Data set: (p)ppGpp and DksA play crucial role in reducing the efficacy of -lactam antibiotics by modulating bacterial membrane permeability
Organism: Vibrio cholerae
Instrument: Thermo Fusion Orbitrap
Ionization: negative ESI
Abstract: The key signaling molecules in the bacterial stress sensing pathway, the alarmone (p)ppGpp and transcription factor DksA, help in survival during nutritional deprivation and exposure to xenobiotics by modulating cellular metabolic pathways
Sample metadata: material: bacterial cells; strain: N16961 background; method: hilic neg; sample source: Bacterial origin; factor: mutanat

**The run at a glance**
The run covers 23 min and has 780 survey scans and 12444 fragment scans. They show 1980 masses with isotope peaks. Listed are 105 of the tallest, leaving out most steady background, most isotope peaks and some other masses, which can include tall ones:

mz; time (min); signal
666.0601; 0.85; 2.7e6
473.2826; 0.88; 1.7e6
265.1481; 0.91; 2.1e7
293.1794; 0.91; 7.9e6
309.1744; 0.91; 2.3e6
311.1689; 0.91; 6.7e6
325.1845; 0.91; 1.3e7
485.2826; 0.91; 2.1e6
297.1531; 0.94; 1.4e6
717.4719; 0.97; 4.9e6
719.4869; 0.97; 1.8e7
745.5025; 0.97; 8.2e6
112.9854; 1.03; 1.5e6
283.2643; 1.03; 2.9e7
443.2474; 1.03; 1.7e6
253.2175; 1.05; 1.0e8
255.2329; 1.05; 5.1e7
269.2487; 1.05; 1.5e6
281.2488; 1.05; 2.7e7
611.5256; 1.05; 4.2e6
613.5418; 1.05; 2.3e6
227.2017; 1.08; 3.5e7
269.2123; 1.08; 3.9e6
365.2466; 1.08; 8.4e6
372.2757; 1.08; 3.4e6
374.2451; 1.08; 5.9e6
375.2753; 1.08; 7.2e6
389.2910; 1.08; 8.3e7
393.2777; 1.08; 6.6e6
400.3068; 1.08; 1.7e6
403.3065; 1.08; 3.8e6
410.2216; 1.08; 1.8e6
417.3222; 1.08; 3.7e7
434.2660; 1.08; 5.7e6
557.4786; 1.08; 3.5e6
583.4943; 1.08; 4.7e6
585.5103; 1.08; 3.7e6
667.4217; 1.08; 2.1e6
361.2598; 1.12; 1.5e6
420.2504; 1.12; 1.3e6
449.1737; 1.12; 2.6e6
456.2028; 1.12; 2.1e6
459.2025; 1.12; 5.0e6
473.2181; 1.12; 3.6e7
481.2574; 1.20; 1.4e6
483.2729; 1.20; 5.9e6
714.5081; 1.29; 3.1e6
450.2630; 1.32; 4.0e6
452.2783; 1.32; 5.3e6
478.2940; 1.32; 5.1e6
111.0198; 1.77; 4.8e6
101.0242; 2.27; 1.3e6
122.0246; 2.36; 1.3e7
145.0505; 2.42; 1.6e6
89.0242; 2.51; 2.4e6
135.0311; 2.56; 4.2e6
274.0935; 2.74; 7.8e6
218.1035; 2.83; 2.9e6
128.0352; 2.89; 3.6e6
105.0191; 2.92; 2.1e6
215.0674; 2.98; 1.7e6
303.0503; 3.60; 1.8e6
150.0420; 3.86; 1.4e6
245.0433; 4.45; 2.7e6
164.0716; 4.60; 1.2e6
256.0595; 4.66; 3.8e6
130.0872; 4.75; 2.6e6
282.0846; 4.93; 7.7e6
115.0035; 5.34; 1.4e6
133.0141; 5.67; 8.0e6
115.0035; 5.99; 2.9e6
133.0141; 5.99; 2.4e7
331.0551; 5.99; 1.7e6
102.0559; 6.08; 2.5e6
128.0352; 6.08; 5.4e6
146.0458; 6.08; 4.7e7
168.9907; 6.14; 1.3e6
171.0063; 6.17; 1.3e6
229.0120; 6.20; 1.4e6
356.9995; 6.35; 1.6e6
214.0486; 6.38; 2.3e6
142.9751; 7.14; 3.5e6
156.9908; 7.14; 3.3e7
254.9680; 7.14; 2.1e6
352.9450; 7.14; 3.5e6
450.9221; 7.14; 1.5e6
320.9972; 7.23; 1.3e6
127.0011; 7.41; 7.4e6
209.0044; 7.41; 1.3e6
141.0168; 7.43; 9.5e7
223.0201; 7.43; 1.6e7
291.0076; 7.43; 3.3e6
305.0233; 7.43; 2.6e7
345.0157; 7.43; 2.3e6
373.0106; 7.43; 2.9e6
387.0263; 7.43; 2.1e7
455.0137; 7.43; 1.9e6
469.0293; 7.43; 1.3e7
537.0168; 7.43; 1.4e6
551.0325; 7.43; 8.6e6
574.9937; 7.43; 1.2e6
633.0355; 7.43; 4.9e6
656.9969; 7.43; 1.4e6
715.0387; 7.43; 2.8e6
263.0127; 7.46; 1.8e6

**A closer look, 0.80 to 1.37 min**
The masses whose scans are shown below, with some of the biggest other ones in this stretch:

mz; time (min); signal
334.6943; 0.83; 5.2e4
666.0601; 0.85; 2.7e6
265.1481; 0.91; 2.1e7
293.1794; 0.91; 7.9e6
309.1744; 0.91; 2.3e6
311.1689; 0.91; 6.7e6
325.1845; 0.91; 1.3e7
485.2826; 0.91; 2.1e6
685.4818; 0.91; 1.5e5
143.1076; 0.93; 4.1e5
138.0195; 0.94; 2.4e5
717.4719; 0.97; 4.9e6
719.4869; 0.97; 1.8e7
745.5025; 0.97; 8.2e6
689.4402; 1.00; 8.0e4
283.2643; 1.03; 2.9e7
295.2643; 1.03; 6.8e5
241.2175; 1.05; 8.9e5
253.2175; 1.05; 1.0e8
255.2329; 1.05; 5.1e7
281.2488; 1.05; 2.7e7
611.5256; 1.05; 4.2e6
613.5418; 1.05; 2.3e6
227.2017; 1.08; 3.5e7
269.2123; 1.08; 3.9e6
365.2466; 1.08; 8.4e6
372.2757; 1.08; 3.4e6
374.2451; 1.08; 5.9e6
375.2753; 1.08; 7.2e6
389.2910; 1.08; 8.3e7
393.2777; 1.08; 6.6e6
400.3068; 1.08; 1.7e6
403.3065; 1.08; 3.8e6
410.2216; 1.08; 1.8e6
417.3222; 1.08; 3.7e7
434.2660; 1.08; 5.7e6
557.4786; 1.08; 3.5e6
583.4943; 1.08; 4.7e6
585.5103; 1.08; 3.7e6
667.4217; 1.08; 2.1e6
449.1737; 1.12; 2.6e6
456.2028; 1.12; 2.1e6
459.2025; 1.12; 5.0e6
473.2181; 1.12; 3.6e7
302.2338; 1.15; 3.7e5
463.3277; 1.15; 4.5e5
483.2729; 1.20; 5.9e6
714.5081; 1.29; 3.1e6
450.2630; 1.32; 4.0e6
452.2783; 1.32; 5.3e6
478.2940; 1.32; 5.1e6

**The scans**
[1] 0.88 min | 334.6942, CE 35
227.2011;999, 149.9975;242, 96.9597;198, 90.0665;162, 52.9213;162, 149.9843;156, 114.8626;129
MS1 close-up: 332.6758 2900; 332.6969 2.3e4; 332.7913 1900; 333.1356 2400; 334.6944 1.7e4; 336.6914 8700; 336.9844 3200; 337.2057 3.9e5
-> Likely inorganic or metal-containing ion. A better scan would help confirm this. Estimated probability 0.78.

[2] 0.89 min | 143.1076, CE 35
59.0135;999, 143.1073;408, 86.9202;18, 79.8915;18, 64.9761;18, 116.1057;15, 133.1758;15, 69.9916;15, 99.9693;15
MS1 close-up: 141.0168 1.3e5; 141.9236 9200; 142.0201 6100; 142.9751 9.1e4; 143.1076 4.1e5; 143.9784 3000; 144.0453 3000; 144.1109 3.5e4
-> Likely formula C8H16O2 ([M-H]-, ion C8H15O2-). A better scan would help confirm this. Estimated probability 0.89.
Structure candidates for C8H16O2 [M-H]-, most likely first:
  Hexyl acetate, CCCCCCOC(C)=O 23%
  other 77%
Fragment ions:
  59.0135 C2H3O2- (C6H12 lost)
  143.1073 C8H15O2- (precursor)

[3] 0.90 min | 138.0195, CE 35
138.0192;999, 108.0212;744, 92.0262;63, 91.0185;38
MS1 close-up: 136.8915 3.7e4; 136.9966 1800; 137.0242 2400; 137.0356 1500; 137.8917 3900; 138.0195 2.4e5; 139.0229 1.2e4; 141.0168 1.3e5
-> Likely formula C6H5NO3 ([M-H]-, ion C6H4NO3-).

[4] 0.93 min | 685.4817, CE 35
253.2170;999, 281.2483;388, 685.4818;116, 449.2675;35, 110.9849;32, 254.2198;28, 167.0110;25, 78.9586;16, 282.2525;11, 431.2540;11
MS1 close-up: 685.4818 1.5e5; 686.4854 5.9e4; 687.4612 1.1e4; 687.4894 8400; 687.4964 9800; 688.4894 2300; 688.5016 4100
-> Likely formula C38H71O8P ([M-H]-, ion C38H70O8P-). Estimated probability 0.99. Likely class: Glycerophospholipids.
Structure candidates for C38H71O8P [M-H]-, most likely first:
  CCCCCCC=CCCCCCCCC(=O)OCC(COP(=O)(O)OC)OC(=O)CCCCCCCC=CCCCCCCCC 19%
  CCCCCCC=CCCCCCCCC(=O)OC(COC(=O)CCCCCCCC=CCCCCCCCC)COP(=O)(O)OC (in silico) 6%
  other 75%
Fragment ions:
  253.2170 C16H29O2-
  281.2483 C18H33O2-
  685.4818 C38H70O8P- (precursor)

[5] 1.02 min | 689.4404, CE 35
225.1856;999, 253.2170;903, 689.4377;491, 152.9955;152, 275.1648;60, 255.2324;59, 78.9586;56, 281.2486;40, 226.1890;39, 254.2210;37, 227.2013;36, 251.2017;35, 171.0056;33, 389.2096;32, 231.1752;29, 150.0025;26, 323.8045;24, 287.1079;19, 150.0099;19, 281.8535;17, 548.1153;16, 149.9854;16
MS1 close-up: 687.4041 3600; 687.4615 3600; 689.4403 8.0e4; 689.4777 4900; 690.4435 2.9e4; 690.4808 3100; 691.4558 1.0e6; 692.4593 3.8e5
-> Lipid: PG 14:1_16:1 (C36H67O10P, [M-H]-). Chain lengths come from the fragments; sn-positions and double-bond positions are open.
Fragment ions:
  78.9586 O3P-
  152.9955 C3H6O5P-
  225.1856 C14H25O2-
  253.2170 C16H29O2-
  255.2324 C16H31O2-
  275.1648 C17H23O3-
  281.2486 C18H33O2-
  689.4377 C36H66O10P- (precursor)

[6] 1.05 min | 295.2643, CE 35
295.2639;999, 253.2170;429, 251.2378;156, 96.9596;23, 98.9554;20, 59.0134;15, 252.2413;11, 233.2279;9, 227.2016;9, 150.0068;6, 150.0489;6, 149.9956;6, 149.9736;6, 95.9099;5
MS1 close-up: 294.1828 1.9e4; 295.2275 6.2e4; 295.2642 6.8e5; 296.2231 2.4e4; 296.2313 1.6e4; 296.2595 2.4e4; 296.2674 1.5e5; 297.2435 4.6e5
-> Likely formula C19H36O2 ([M-H]-, ion C19H35O2-). Estimated probability 0.90.
Fragment ions:
  251.2378 C17H31O- (C2H4O lost)
  253.2170 C16H29O2- (C3H6 lost)
  295.2639 C19H35O2- (precursor)

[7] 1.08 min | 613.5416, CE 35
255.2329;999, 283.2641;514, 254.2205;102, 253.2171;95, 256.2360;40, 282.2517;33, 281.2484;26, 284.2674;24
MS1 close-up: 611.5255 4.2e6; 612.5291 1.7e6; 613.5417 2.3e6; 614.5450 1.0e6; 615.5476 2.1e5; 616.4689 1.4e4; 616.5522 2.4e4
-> Composition C37H73O6-; not identified further. Estimated probability 0.97.
Fragment ions:
  253.2171 C16H29O2-
  255.2329 C16H31O2-
  283.2641 C18H35O2-

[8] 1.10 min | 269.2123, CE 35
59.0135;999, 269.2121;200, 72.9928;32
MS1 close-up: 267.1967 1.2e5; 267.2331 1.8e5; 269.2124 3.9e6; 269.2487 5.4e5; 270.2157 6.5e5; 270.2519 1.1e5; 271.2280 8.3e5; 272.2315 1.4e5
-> Composition C16H29O3-; not identified further. Estimated probability 0.99.
Fragment ions:
  59.0135 C2H3O2-
  269.2121 C16H29O3- (precursor)

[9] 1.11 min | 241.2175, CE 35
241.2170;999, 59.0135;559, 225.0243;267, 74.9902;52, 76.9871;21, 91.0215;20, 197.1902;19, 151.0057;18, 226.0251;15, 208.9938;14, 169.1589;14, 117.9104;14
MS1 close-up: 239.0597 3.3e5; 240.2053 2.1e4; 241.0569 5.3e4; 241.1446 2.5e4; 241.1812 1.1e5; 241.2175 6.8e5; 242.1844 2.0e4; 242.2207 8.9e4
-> Likely formula C15H30O2 ([M-H]-, ion C15H29O2-). Estimated probability 0.99. Likely class: Fatty Acyls.
Structure candidates for C15H30O2 [M-H]-, most likely first:
  Methyl tetradecanoate, CCCCCCCCCCCCCC(=O)OC 20%
  Isopropyl dodecanoate, CCCCCCCCCCCC(=O)OC(C)C 15%
  propionyl dodecanoate, CCCCCCCCCCCC(=O)OCCC 9%
  Tridecyl acetate, CCCCCCCCCCCCCOC(C)=O 8%
  10-methyldodecyl acetate, CCC(C)CCCCCCCCCOC(C)=O 5%
  other 43%
Fragment ions:
  59.0135 C2H3O2-
  241.2170 C15H29O2- (precursor)

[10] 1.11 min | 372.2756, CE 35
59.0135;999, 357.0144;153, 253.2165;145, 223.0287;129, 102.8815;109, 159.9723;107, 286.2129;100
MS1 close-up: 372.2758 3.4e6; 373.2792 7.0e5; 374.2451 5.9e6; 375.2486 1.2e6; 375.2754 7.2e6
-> Composition C20H38NO5-; not identified further. Estimated probability 0.96.
Fragment ions:
  59.0135 C2H3O2-
  253.2165 C16H29O2-

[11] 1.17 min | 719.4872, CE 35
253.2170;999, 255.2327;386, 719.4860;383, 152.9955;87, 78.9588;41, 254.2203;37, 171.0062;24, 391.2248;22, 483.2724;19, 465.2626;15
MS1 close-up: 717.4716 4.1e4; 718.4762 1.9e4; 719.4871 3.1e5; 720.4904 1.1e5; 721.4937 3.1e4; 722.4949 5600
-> The fragments point to phosphatidylglycerol (or its isomer BMP): PG 16:0_16:1, C38H73O10P, [M-H]-.
Fragment ions:
  78.9588 O3P-
  152.9955 C3H6O5P-
  253.2170 C16H29O2-
  255.2327 C16H31O2-
  719.4860 C38H72O10P- (precursor)

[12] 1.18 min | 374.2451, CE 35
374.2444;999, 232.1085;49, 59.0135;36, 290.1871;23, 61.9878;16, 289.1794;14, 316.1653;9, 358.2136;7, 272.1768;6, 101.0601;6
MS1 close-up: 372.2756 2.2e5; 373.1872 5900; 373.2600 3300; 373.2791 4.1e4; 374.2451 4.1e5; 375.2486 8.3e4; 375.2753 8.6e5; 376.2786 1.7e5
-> Composition C21H32N3O3-; not identified further. Estimated probability 0.90. Likely class: Benzene and substituted derivatives.
Fragment ions:
  59.0135 C2H3O2-
  101.0601 C5H9O2-
  232.1085 C12H14N3O2-
  272.1768 C16H22N3O-
  289.1794 C18H25O3- (C3H7N3 lost)
  290.1871 C16H24N3O2- (C5H8O lost)
  316.1653 C17H22N3O3- (C4H10 lost)
  358.2136 C20H28N3O3- (CH4 lost)
  374.2444 C21H32N3O3- (precursor)

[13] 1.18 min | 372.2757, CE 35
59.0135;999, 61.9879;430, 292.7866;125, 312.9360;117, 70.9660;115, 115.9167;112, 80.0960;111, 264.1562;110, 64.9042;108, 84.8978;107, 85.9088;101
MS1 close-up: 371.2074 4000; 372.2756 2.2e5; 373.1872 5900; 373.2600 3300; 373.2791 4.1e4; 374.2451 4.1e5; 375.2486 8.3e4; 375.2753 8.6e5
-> Composition C20H38NO5-; not identified further. Estimated probability 0.95.
Fragment ions:
  59.0135 C2H3O2-

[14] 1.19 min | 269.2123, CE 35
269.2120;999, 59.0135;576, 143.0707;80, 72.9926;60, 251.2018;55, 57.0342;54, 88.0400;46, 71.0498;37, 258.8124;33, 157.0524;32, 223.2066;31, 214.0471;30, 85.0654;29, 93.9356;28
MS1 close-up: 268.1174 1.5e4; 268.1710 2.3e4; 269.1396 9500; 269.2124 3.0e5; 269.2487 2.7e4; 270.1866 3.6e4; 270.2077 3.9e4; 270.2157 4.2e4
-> Composition C16H29O3-; not identified further. Estimated probability 1.00.
Fragment ions:
  57.0342 C3H5O-
  59.0135 C2H3O2-
  71.0498 C4H7O-
  72.9926 C2HO3-
  85.0654 C5H9O-
  143.0707 C7H11O3-
  223.2066 C15H27O- (CH2O2 lost)
  251.2018 C16H27O2- (H2O lost)
  269.2120 C16H29O3- (precursor)

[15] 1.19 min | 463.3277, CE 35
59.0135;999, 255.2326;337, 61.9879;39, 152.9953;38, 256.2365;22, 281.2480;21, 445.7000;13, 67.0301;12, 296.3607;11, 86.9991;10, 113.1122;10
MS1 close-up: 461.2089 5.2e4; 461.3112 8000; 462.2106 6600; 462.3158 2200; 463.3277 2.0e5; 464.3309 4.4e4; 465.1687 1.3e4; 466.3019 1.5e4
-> Composition C24H47O8-; not identified further. This ion alone may not settle the call. Estimated probability 0.95.
Fragment ions:
  59.0135 C2H3O2-
  255.2326 C16H31O2-

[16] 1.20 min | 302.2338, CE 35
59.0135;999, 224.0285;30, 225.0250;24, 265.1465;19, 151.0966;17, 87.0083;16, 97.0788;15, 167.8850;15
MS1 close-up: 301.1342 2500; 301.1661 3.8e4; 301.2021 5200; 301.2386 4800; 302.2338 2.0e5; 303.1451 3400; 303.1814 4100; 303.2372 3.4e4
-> Ion formula probably C16H32NO4-. Estimated probability 0.89.
Fragment ions:
  59.0135 C2H3O2-

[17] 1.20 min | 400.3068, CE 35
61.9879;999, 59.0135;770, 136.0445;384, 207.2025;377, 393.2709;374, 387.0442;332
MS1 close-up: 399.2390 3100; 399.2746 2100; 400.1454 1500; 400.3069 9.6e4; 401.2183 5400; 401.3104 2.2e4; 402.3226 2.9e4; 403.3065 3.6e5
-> Composition C22H42NO5-; not identified further. Estimated probability 0.99.
Fragment ions:
  59.0135 C2H3O2-

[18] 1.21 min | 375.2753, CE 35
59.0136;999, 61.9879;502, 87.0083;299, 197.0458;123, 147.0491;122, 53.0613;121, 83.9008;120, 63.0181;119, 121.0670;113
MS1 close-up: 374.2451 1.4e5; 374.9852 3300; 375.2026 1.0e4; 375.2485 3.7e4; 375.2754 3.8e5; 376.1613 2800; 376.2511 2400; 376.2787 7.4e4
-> Composition C20H39O6-; not identified further. Estimated probability 0.98.
Fragment ions:
  59.0136 C2H3O2-
  87.0083 C3H3O3-

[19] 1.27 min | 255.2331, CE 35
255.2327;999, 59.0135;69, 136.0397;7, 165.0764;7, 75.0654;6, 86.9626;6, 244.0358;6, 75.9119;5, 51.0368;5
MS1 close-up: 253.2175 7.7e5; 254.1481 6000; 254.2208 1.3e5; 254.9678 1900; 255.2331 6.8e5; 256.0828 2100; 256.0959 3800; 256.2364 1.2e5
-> Composition C16H31O2-; not identified further. May be an in-source fragment. Estimated probability 0.95.
Fragment ions:
  59.0135 C2H3O2-
  255.2327 C16H31O2- (precursor)

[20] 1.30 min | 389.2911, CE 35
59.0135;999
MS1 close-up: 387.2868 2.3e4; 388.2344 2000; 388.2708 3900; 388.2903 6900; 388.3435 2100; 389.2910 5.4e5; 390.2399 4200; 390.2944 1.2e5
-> Composition C21H41O6-; not identified further. A better scan would help confirm this. Estimated probability 0.94.
Fragment ions:
  59.0135 C2H3O2-

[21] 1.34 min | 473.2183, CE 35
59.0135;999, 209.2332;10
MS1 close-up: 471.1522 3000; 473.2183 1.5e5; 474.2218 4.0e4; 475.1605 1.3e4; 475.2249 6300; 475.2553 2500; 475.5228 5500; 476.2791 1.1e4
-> Ion formula probably C26H33O8-. Estimated probability 0.65.
Fragment ions:
  59.0135 C2H3O2-

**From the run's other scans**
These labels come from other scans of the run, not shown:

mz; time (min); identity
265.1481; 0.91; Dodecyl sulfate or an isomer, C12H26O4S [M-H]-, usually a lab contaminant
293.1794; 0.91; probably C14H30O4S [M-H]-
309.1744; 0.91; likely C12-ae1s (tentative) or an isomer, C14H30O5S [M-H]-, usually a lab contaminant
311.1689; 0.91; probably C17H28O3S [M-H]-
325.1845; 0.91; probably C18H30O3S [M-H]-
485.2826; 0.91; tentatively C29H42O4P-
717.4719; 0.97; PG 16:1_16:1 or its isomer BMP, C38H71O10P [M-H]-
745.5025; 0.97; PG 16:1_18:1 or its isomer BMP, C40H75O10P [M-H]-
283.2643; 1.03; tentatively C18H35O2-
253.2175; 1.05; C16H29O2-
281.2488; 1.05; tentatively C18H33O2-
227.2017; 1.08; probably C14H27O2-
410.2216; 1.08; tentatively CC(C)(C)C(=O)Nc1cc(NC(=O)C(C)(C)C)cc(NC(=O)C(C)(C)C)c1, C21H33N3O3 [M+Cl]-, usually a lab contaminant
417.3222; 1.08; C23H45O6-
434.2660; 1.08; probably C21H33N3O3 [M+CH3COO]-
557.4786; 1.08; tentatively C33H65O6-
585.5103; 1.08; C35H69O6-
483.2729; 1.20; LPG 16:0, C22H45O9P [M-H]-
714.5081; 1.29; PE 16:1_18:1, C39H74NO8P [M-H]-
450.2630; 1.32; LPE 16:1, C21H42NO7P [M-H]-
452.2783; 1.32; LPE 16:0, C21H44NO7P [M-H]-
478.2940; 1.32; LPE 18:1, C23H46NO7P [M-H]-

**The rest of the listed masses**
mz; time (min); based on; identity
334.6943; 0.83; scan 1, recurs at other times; probably an inorganic or metal-containing ion (perhaps background, or a peak's tail)
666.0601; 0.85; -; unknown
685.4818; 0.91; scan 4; probably C38H71O8P [M-H]-
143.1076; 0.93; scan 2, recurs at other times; probably C8H16O2 [M-H]- (perhaps background, or a peak's tail)
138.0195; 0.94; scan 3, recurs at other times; probably C6H5NO3 [M-H]- (perhaps background, or a peak's tail)
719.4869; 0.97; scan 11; PG 16:0_16:1 or its isomer BMP, C38H73O10P [M-H]-
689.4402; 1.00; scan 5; PG 14:1_16:1 or its isomer BMP, C36H67O10P [M-H]-
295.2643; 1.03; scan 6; probably C19H36O2 [M-H]-
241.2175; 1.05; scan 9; probably C15H30O2 [M-H]-
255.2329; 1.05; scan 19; C16H31O2-
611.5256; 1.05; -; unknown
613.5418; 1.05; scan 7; C37H73O6-
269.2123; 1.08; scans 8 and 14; C16H29O3-
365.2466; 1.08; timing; probably [M+Cl]- of the molecule that gives 389.2910 (C19H38O4)
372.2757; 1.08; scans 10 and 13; C20H38NO5-
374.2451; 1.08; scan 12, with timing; probably [M-H]- of the molecule that gives 410.2216 (C21H33N3O3), usually a lab contaminant
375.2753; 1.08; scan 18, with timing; probably [M+HCOO]- of the molecule that gives 389.2910 (C19H38O4)
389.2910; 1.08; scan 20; probably C21H41O6-, which with 375.2753 and 365.2466 fits [M+CH3COO]- of C19H38O4
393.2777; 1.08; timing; probably [M+Cl]- of the molecule that gives 417.3222 (C21H42O4)
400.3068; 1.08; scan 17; C22H42NO5-
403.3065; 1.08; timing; probably [M+HCOO]- of the molecule that gives 417.3222 (C21H42O4)
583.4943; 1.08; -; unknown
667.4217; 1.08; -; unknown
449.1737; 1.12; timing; probably [M+Cl]- of the molecule that gives 473.2181 (tentatively C24H30O6)
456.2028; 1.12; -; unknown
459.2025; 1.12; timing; probably [M+HCOO]- of the molecule that gives 473.2181 (tentatively C24H30O6)
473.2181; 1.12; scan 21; tentatively C26H33O8-, which with 459.2025 and 449.1737 fits [M+CH3COO]- of C24H30O6
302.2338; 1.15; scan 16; tentatively C16H32NO4-
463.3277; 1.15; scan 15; probably C24H47O8-

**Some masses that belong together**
- At 1.08 min, 2 masses probably come from one molecule, tentatively CC(C)(C)C(=O)Nc1cc(NC(=O)C(C)(C)C)cc(NC(=O)C(C)(C)C)c1 (C21H33N3O3), usually a lab contaminant: 410.2216 [M+Cl]- and 374.2451 [M-H]-.
- At 1.08 min, 3 masses probably come from one molecule, C19H38O4: 389.2910 [M+CH3COO]-, 375.2753 [M+HCOO]- and 365.2466 [M+Cl]-.
- At 1.08 min, 3 masses probably come from one molecule, C21H42O4: 417.3222 [M+CH3COO]-, 403.3065 [M+HCOO]- and 393.2777 [M+Cl]-.
- At 1.12 min, 3 masses probably come from one molecule, C24H30O6: 473.2181 [M+CH3COO]-, 459.2025 [M+HCOO]- and 449.1737 [M+Cl]-.